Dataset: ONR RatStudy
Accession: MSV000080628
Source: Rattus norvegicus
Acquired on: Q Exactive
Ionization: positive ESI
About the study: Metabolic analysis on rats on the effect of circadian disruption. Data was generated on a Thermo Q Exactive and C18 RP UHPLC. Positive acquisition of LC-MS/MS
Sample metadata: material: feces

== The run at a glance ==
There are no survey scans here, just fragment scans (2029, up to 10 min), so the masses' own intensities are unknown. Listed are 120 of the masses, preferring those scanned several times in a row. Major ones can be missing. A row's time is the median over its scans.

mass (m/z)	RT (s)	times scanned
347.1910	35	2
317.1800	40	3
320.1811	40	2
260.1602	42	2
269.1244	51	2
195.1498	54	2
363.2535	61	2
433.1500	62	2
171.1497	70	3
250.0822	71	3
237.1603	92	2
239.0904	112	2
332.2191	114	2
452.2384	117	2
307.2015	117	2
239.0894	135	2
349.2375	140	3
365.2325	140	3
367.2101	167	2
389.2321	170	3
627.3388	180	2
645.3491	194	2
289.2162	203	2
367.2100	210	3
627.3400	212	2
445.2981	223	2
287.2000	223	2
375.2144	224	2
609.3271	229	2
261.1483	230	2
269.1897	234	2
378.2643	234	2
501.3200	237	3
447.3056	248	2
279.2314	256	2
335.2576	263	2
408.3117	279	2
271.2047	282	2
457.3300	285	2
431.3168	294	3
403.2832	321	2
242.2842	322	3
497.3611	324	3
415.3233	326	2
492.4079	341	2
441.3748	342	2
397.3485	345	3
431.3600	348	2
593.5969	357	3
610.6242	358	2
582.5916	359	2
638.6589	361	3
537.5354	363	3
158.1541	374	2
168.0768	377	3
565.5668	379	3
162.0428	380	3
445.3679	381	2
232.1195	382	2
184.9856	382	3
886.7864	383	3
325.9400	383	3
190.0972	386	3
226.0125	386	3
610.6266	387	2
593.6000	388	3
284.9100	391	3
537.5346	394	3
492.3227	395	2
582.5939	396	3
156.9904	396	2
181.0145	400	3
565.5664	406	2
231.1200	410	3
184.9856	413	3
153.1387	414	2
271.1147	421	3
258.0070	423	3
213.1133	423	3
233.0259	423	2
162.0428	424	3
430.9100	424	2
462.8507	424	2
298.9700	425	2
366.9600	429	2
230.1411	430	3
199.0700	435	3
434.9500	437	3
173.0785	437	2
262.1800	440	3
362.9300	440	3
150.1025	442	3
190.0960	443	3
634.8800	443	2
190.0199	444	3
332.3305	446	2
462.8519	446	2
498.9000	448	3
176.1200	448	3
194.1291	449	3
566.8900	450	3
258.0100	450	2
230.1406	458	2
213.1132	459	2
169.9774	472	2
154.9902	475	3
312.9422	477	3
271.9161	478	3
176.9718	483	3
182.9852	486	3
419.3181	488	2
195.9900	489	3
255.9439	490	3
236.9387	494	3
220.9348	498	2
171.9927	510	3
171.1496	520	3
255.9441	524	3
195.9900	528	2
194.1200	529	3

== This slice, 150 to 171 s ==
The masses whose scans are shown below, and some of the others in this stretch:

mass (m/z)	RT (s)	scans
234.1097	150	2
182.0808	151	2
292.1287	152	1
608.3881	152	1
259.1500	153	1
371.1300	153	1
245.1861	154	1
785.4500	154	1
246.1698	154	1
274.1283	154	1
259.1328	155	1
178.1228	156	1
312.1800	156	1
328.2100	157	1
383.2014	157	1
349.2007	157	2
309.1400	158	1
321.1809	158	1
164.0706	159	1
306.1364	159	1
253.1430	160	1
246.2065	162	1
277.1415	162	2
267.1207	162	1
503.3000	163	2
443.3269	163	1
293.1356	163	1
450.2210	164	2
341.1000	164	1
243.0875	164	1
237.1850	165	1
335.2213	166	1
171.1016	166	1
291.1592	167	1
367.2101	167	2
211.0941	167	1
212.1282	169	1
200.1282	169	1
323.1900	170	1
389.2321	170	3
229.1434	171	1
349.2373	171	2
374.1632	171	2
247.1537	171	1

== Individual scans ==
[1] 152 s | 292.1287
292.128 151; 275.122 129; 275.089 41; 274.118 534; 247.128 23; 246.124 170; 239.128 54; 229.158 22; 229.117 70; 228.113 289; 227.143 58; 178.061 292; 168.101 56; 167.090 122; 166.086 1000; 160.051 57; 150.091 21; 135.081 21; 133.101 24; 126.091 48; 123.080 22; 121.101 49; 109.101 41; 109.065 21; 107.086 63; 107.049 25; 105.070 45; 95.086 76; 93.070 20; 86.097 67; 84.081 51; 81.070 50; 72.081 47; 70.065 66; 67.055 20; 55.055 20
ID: Ion C14H18N3O4+, likely [M+H]+ of C14H17N3O4; structure open. (p = 0.87).
Peaks: 70.065 = C4H8N+ | 72.081 = C4H10N+ | 81.070 = C6H9+ | 84.081 = C5H10N+ | 86.097 = C5H12N+ | 95.086 = C7H11+ | 105.070 = C8H9+ | 107.086 = C8H11+ | 109.101 = C8H13+ | 121.101 = C9H13+ | 126.091 = C7H12NO+ | 160.051 = C8H6N3O+ | 166.086 = C9H12NO2+ | 168.101 = C9H14NO2+ | 178.061 = C8H8N3O2+ | 228.113 = C13H14N3O+ (CH2O2 + H2O lost) | 246.124 = C13H16N3O2+ (CH2O2 lost) | 274.118 = C14H16N3O3+ (H2O lost) | 292.128 = precursor

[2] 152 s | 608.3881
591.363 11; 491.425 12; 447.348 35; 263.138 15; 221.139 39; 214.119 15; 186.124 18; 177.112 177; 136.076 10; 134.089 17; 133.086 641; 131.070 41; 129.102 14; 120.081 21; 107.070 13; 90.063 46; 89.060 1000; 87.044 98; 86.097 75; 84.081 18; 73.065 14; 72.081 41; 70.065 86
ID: Composition C26H58NO14+; not identified further. (p = 0.99). Class: Organooxygen compounds.
Peaks: 87.044 = C4H7O2+ | 89.060 = C4H9O2+ | 131.070 = C6H11O3+ | 133.086 = C6H13O3+ | 177.112 = C8H17O4+

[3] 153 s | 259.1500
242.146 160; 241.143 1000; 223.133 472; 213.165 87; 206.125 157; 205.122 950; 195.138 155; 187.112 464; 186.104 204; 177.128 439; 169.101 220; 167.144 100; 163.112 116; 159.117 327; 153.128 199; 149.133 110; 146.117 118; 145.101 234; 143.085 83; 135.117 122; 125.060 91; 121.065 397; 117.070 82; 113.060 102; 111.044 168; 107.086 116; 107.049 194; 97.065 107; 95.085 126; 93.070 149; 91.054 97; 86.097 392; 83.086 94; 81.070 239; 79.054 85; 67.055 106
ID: Low-mass fragments fit 169.101 C13H13+, 159.117 C12H15+, 149.133 C11H17+, 145.101 C11H13+, 143.085 C11H11+, 135.117 C10H15+, 117.070 C9H9+, 107.086 C8H11+, 95.085 C7H11+, 93.070 C7H9+, 91.054 C7H7+, 83.086 C6H11+, 81.070 C6H9+, 79.054 C6H7+, 67.055 C5H7+.

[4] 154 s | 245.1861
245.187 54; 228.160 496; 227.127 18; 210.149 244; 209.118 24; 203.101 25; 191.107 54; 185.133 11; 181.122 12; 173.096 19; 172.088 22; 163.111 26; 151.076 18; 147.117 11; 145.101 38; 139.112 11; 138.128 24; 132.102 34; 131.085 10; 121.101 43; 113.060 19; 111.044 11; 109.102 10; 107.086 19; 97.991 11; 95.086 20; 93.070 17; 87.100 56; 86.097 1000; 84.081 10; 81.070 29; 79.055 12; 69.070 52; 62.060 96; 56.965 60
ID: Ion C12H25N2O3+, likely [M+H]+ of C12H24N2O3; structure open. (p = 0.82).
Peaks: 62.060 = C2H8NO+ | 69.070 = C5H9+ | 86.097 = C5H12N+ | 121.101 = C9H13+ | 210.149 = C12H20NO2+ (H2O + NH3 lost) | 228.160 = C12H22NO3+ (NH3 lost) | 245.187 = precursor

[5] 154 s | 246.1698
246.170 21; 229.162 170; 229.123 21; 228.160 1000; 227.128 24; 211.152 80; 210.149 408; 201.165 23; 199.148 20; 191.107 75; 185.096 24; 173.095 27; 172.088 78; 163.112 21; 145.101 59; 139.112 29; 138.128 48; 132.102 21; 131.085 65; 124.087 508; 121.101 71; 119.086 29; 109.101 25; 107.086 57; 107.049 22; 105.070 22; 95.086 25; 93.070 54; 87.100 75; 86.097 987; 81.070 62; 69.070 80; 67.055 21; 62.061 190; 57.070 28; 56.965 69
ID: Composition C12H24NO4+; not identified further. (p = 1.00).
Peaks: 62.061 = C2H8NO+ | 69.070 = C5H9+ | 81.070 = C6H9+ | 86.097 = C5H12N+ | 93.070 = C7H9+ | 107.086 = C8H11+ | 121.101 = C9H13+ | 131.085 = C10H11+ | 138.128 = C9H16N+ | 145.101 = C11H13+ | 210.149 = C12H20NO2+ (2 H2O lost) | 228.160 = C12H22NO3+ (H2O lost) | 246.170 = precursor

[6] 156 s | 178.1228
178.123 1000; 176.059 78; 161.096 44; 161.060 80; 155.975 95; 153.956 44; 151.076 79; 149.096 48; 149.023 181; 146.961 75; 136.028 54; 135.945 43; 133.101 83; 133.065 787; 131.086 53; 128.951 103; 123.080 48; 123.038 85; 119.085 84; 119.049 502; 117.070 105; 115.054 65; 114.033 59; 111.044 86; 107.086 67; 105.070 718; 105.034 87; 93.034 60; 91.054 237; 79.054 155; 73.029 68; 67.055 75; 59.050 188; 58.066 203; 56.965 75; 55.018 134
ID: Ion C11H16NO+, likely [M+H]+ of C11H15NO; structure open. (p = 0.93).
Peaks: 55.018 = C3H3O+ | 58.066 = C3H8N+ | 59.050 = C3H7O+ | 67.055 = C5H7+ | 79.054 = C6H7+ (C5H9NO lost) | 91.054 = C7H7+ (C4H9NO lost) | 93.034 = C6H5O+ (C5H11N lost) | 105.034 = C7H5O+ (C4H11N lost) | 105.070 = C8H9+ (C3H7NO lost) | 107.086 = C8H11+ (C3H5NO lost) | 115.054 = C9H7+ | 117.070 = C9H9+ (C2H7NO lost) | 119.049 = C8H7O+ (C3H9N lost) | 119.085 = C9H11+ (C2H5NO lost) | 123.080 = C8H11O+ (C3H5N lost) | 131.086 = C10H11+ (CH5NO lost) | 133.065 = C9H9O+ (C2H7N lost) | 133.101 = C10H13+ (CH3NO lost) | 149.096 = C10H13O+ (CH3N lost) | 161.096 = C11H13O+ (NH3 lost) | 178.123 = precursor
Chance of each structure for C11H15NO [M+H]+: Metamfepramone, CC(C(=O)c1ccccc1)N(C)C: 25% | (2,6-dimethyl-2,3-dihydro-1-benzofuran-3-yl)methanamine, Cc1ccc2c(c1)OC(C)C2CN: 5% | 6-APDB, CC(N)Cc1ccc2c(c1)OCC2: 3% | 1-(1,3-dihydro-2-benzofuran-5-yl)propan-2-amine, CC(N)Cc1ccc2c(c1)COC2 (in silico): 3% | not listed: 64%

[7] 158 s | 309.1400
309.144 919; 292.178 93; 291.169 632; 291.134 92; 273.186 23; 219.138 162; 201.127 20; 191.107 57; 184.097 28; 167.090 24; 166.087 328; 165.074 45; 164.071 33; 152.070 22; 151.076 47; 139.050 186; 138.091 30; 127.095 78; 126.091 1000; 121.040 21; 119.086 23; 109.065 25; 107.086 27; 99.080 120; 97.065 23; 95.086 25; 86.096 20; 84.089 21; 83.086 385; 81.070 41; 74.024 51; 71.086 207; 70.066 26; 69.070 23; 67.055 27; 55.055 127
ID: Low-mass fragments fit 83.086 C6H11+, 74.024 C2H4NO2+, 71.086 C5H11+, 55.055 C4H7+.

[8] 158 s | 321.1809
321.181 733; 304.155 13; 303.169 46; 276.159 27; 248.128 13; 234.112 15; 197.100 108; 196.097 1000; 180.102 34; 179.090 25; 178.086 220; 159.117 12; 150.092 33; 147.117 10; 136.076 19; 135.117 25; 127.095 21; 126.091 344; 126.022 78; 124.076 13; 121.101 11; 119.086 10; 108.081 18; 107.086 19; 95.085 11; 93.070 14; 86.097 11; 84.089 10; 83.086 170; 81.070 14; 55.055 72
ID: Ion formula probably C17H25N2O4+. (p = 0.81).
Peaks: 55.055 = C4H7+ | 83.086 = C6H11+ | 126.091 = C7H12NO+ | 178.086 = C10H12NO2+ | 196.097 = C10H14NO3+ | 303.169 = C17H23N2O3+ (H2O lost) | 321.181 = precursor

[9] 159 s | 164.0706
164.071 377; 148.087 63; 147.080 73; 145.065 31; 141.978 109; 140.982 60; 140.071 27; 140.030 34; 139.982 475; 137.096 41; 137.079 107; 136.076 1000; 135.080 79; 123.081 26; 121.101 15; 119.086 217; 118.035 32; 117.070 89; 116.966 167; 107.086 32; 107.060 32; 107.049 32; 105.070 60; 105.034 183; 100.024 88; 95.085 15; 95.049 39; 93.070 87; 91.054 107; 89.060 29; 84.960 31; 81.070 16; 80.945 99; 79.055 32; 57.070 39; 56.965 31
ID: Composition C9H10NO2+; not identified further. (p = 1.00).
Peaks: 91.054 = C7H7+ (C2H3NO2 lost) | 93.070 = C7H9+ (C2HNO2 lost) | 105.034 = C7H5O+ (C2H5NO lost) | 105.070 = C8H9+ (CHNO2 lost) | 136.076 = C8H10NO+ (CO lost) | 164.071 = precursor
Chance of each structure for C9H11NO3 [M+H-H2O]+: Tyrosine, NC(Cc1ccc(O)cc1)C(=O)O: 15% | not listed: 85%

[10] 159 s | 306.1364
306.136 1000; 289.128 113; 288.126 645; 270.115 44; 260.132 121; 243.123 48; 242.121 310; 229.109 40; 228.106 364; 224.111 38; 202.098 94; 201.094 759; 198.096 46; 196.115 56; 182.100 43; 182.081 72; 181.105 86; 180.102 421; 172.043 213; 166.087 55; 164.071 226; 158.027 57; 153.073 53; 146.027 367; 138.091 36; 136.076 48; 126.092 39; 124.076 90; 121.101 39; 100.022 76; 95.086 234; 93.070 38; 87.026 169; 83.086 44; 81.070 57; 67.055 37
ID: Ion C13H24NO5S+, likely [M+H]+ of C13H23NO5S; structure open. (p = 0.93).
Peaks: 67.055 = C5H7+ | 81.070 = C6H9+ | 83.086 = C6H11+ | 87.026 = C4H7S+ | 93.070 = C7H9+ | 95.086 = C7H11+ | 100.022 = C4H6NS+ | 121.101 = C9H13+ | 124.076 = C7H10NO+ | 126.092 = C7H12NO+ | 136.076 = C8H10NO+ | 138.091 = C8H12NO+ | 146.027 = C5H8NO2S+ | 153.073 = C9H13S+ | 158.027 = C6H8NO2S+ | 164.071 = C9H10NO2+ | 166.087 = C9H12NO2+ | 172.043 = C7H10NO2S+ | 180.102 = C10H14NO2+ | 182.081 = C9H12NO3+ | 182.100 = C10H16NS+ | 196.115 = C11H18NS+ | 198.096 = C10H16NOS+ | 201.094 = C10H17O2S+ | 224.111 = C12H18NOS+ | 228.106 = C11H18NO2S+ (C2H6O3 lost) | 242.121 = C12H20NO2S+ (CH2O2 + H2O lost) | 260.132 = C12H22NO3S+ (CH2O2 lost) | 270.115 = C13H20NO3S+ (2 H2O lost) | 288.126 = C13H22NO4S+ (H2O lost) | 306.136 = precursor

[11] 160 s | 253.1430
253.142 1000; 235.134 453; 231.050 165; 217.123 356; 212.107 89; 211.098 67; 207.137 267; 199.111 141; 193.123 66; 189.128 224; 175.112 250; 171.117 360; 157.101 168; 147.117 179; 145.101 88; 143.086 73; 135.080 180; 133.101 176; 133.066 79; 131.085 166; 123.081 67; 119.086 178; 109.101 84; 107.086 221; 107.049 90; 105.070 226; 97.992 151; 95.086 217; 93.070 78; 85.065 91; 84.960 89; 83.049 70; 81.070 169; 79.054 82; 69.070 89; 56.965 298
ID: Ion C14H21O4+, likely [M+H]+ of C14H20O4; structure open. (p = 0.88).
Peaks: 69.070 = C5H9+ | 79.054 = C6H7+ | 81.070 = C6H9+ | 83.049 = C5H7O+ | 85.065 = C5H9O+ | 93.070 = C7H9+ | 95.086 = C7H11+ | 105.070 = C8H9+ | 107.049 = C7H7O+ | 107.086 = C8H11+ | 109.101 = C8H13+ | 119.086 = C9H11+ | 123.081 = C8H11O+ | 131.085 = C10H11+ | 133.066 = C9H9O+ | 133.101 = C10H13+ | 135.080 = C9H11O+ | 143.086 = C11H11+ | 145.101 = C11H13+ | 147.117 = C11H15+ | 157.101 = C12H13+ | 171.117 = C13H15+ | 175.112 = C12H15O+ (C2H6O3 lost) | 189.128 = C13H17O+ (CH2O2 + H2O lost) | 193.123 = C12H17O2+ (C2H4O2 lost) | 199.111 = C14H15O+ (3 H2O lost) | 207.137 = C13H19O2+ (CH2O2 lost) | 217.123 = C14H17O2+ (2 H2O lost) | 235.134 = C14H19O3+ (H2O lost) | 253.142 = precursor

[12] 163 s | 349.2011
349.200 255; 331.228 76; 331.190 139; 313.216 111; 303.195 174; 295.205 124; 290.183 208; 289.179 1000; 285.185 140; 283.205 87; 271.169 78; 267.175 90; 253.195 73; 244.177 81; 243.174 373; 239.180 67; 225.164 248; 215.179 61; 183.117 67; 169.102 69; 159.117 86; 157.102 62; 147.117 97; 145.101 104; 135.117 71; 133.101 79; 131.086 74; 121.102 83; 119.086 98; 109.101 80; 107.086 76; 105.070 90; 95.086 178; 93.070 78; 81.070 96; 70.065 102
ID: Precursor ion composition C20H29O5+; no structure assigned.
Peaks: 81.070 = C6H9+ | 93.070 = C7H9+ | 95.086 = C7H11+ | 105.070 = C8H9+ | 107.086 = C8H11+ | 109.101 = C8H13+ | 119.086 = C9H11+ | 121.102 = C9H13+ | 131.086 = C10H11+ | 133.101 = C10H13+ | 135.117 = C10H15+ | 145.101 = C11H13+ | 147.117 = C11H15+ | 157.102 = C12H13+ | 159.117 = C12H15+ | 169.102 = C13H13+ | 183.117 = C14H15+ | 215.179 = C16H23+ | 225.164 = C17H21+ | 239.180 = C18H23+ | 243.174 = C17H23O+ | 253.195 = C19H25+ (CH4O5 lost) | 267.175 = C19H23O+ | 271.169 = C18H23O2+ (C2H6O3 lost) | 285.185 = C19H25O2+ (CH2O2 + H2O lost) | 289.179 = C18H25O3+ (C2H4O2 lost) | 303.195 = C19H27O3+ (CH2O2 lost) | 331.190 = C20H27O4+ (H2O lost) | 349.200 = precursor

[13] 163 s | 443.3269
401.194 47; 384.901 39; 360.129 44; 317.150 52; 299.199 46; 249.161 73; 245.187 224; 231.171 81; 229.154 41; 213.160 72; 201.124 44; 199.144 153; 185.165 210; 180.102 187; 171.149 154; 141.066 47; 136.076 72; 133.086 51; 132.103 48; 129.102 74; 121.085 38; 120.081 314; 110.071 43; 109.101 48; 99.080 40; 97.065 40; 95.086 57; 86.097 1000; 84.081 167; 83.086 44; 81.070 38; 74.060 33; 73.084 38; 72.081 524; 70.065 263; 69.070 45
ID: Ion C22H43N4O5+, likely [M+H]+ of C22H42N4O5; structure open. (p = 0.95).
Peaks: 69.070 = C5H9+ | 70.065 = C4H8N+ | 72.081 = C4H10N+ | 83.086 = C6H11+ | 84.081 = C5H10N+ | 86.097 = C5H12N+ | 95.086 = C7H11+ | 97.065 = C6H9O+ | 109.101 = C8H13+ | 110.071 = C5H8N3+ | 120.081 = C8H10N+ | 129.102 = C6H13N2O+ | 132.103 = C6H14NO2+ | 136.076 = C8H10NO+ | 141.066 = C6H9N2O2+ | 171.149 = C9H19N2O+ | 180.102 = C10H14NO2+ | 185.165 = C10H21N2O+ | 199.144 = C10H19N2O2+ | 201.124 = C9H17N2O3+ | 213.160 = C11H21N2O2+ | 229.154 = C11H21N2O3+ | 231.171 = C11H23N2O3+ | 245.187 = C12H25N2O3+ | 299.199 = C20H27O2+

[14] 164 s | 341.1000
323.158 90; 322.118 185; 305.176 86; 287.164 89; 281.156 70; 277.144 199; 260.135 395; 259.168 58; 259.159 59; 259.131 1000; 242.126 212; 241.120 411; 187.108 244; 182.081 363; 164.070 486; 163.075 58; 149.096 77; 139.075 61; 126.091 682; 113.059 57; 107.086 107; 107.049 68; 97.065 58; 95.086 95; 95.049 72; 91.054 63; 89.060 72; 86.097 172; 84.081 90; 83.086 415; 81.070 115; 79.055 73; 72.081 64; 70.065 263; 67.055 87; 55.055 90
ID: Low-mass fragments fit 107.086 C8H11+, 95.086 C7H11+, 91.054 C7H7+, 89.060 C4H9O2+, 86.097 C5H12N+, 84.081 C5H10N+, 83.086 C6H11+, 81.070 C6H9+, 79.055 C6H7+, 72.081 C4H10N+, 70.065 C4H8N+, 67.055 C5H7+, 55.055 C4H7+. Possible markers: 86.097 (leucine or isoleucine immonium), 70.065 (proline immonium).

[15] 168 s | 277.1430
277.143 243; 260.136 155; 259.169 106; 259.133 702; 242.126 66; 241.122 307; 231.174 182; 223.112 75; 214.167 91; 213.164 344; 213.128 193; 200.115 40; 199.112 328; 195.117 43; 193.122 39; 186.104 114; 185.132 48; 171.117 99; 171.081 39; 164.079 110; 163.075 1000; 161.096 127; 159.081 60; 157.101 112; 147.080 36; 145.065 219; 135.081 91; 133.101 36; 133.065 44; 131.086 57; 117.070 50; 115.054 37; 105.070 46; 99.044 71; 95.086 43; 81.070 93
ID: Composition C16H21O4+; not identified further. (p = 1.00).
Peaks: 81.070 = C6H9+ | 95.086 = C7H11+ | 99.044 = C5H7O2+ | 105.070 = C8H9+ | 117.070 = C9H9+ | 131.086 = C10H11+ | 133.065 = C9H9O+ | 135.081 = C9H11O+ | 145.065 = C10H9O+ | 157.101 = C12H13+ | 159.081 = C11H11O+ | 161.096 = C11H13O+ | 163.075 = C10H11O2+ | 171.117 = C13H15+ | 185.132 = C14H17+ (C2H4O4 lost) | 186.104 = C13H14O+• | 195.117 = C15H15+ | 199.112 = C14H15O+ (C2H6O3 lost) | 213.128 = C15H17O+ (CH2O2 + H2O lost) | 223.112 = C16H15O+ (3 H2O lost) | 241.122 = C16H17O2+ (2 H2O lost) | 259.133 = C16H19O3+ (H2O lost) | 277.143 = precursor

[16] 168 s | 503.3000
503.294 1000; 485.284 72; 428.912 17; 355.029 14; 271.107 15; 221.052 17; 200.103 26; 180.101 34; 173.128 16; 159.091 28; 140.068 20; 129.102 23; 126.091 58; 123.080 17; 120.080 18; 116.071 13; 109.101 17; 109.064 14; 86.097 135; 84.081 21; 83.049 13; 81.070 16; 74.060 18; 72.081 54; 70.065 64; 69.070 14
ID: Low-mass fragments fit 116.071 C5H10NO2+, 109.101 C8H13+, 86.097 C5H12N+, 84.081 C5H10N+, 81.070 C6H9+, 74.060 C3H8NO+, 72.081 C4H10N+, 70.065 C4H8N+, 69.070 C5H9+. Possible markers: 86.097 (leucine or isoleucine immonium), 84.081 (lysine or pipecolate immonium), 70.065 (proline immonium).

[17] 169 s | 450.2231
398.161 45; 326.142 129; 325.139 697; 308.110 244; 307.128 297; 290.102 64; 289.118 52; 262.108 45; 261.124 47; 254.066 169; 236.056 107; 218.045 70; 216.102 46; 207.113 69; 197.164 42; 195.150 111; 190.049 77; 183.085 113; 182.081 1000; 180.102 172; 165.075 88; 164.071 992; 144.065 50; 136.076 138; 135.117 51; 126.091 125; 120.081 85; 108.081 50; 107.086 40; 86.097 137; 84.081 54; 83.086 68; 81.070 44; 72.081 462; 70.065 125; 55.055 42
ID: Ion formula probably C22H32N3O7+. A better scan would help confirm this. (p = 0.68).
Peaks: 55.055 = C4H7+ | 70.065 = C4H8N+ | 72.081 = C4H10N+ | 81.070 = C6H9+ | 83.086 = C6H11+ | 84.081 = C5H10N+ | 86.097 = C5H12N+ | 108.081 = C7H10N+ | 120.081 = C8H10N+ | 126.091 = C7H12NO+ | 135.117 = C10H15+ | 136.076 = C8H10NO+ | 144.065 = C6H10NO3+ | 164.071 = C9H10NO2+ | 180.102 = C10H14NO2+ | 182.081 = C9H12NO3+ | 190.049 = C10H8NO3+ | 195.150 = C11H19N2O+ | 197.164 = C11H21N2O+ | 207.113 = C11H15N2O2+ | 216.102 = C13H14NO2+ | 218.045 = C11H8NO4+ | 236.056 = C11H10NO5+ | 254.066 = C11H12NO6+ | 261.124 = C14H17N2O3+ | 262.108 = C14H16NO4+ | 289.118 = C15H17N2O4+ | 290.102 = C15H16NO5+ | 307.128 = C15H19N2O5+ | 325.139 = C15H21N2O6+

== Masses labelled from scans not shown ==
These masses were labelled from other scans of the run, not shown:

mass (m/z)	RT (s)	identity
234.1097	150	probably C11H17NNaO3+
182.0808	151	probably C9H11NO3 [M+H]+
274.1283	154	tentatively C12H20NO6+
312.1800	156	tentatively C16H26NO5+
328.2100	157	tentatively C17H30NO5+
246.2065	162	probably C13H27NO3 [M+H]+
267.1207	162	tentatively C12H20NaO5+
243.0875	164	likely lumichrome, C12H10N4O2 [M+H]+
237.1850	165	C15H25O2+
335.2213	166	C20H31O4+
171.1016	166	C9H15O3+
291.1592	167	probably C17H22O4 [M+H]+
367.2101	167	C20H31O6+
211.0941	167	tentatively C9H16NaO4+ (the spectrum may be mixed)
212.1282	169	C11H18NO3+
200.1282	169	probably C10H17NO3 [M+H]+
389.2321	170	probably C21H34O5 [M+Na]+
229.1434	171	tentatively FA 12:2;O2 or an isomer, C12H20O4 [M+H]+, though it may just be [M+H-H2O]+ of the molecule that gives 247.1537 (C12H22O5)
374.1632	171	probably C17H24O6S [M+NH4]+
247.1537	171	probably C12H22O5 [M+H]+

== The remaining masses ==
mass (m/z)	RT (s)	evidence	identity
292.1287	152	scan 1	probably C14H17N3O4 [M+H]+
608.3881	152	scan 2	C26H58NO14+
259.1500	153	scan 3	not assigned
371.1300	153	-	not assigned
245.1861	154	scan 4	probably C12H24N2O3 [M+H]+
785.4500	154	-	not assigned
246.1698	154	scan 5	C12H24NO4+
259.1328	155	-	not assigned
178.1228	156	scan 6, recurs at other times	probably C11H15NO [M+H]+ (perhaps background, or a peak's tail)
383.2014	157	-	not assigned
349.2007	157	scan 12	C20H29O5+
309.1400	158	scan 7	not assigned
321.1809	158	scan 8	tentatively C17H25N2O4+
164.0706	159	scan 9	C9H10NO2+
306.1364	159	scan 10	probably C13H23NO5S [M+H]+
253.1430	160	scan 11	probably C14H20O4 [M+H]+
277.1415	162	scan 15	C16H21O4+
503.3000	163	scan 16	not assigned
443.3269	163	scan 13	probably C22H42N4O5 [M+H]+
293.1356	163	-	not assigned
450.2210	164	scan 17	tentatively C22H32N3O7+
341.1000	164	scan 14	not assigned
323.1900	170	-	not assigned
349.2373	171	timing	probably [M+H-H2O]+ of the molecule that gives 389.2321 (C21H34O5)

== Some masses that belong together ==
- At 170 s, 2 masses probably come from one molecule, C21H34O5: 389.2321 [M+Na]+ and 349.2373 [M+H-H2O]+.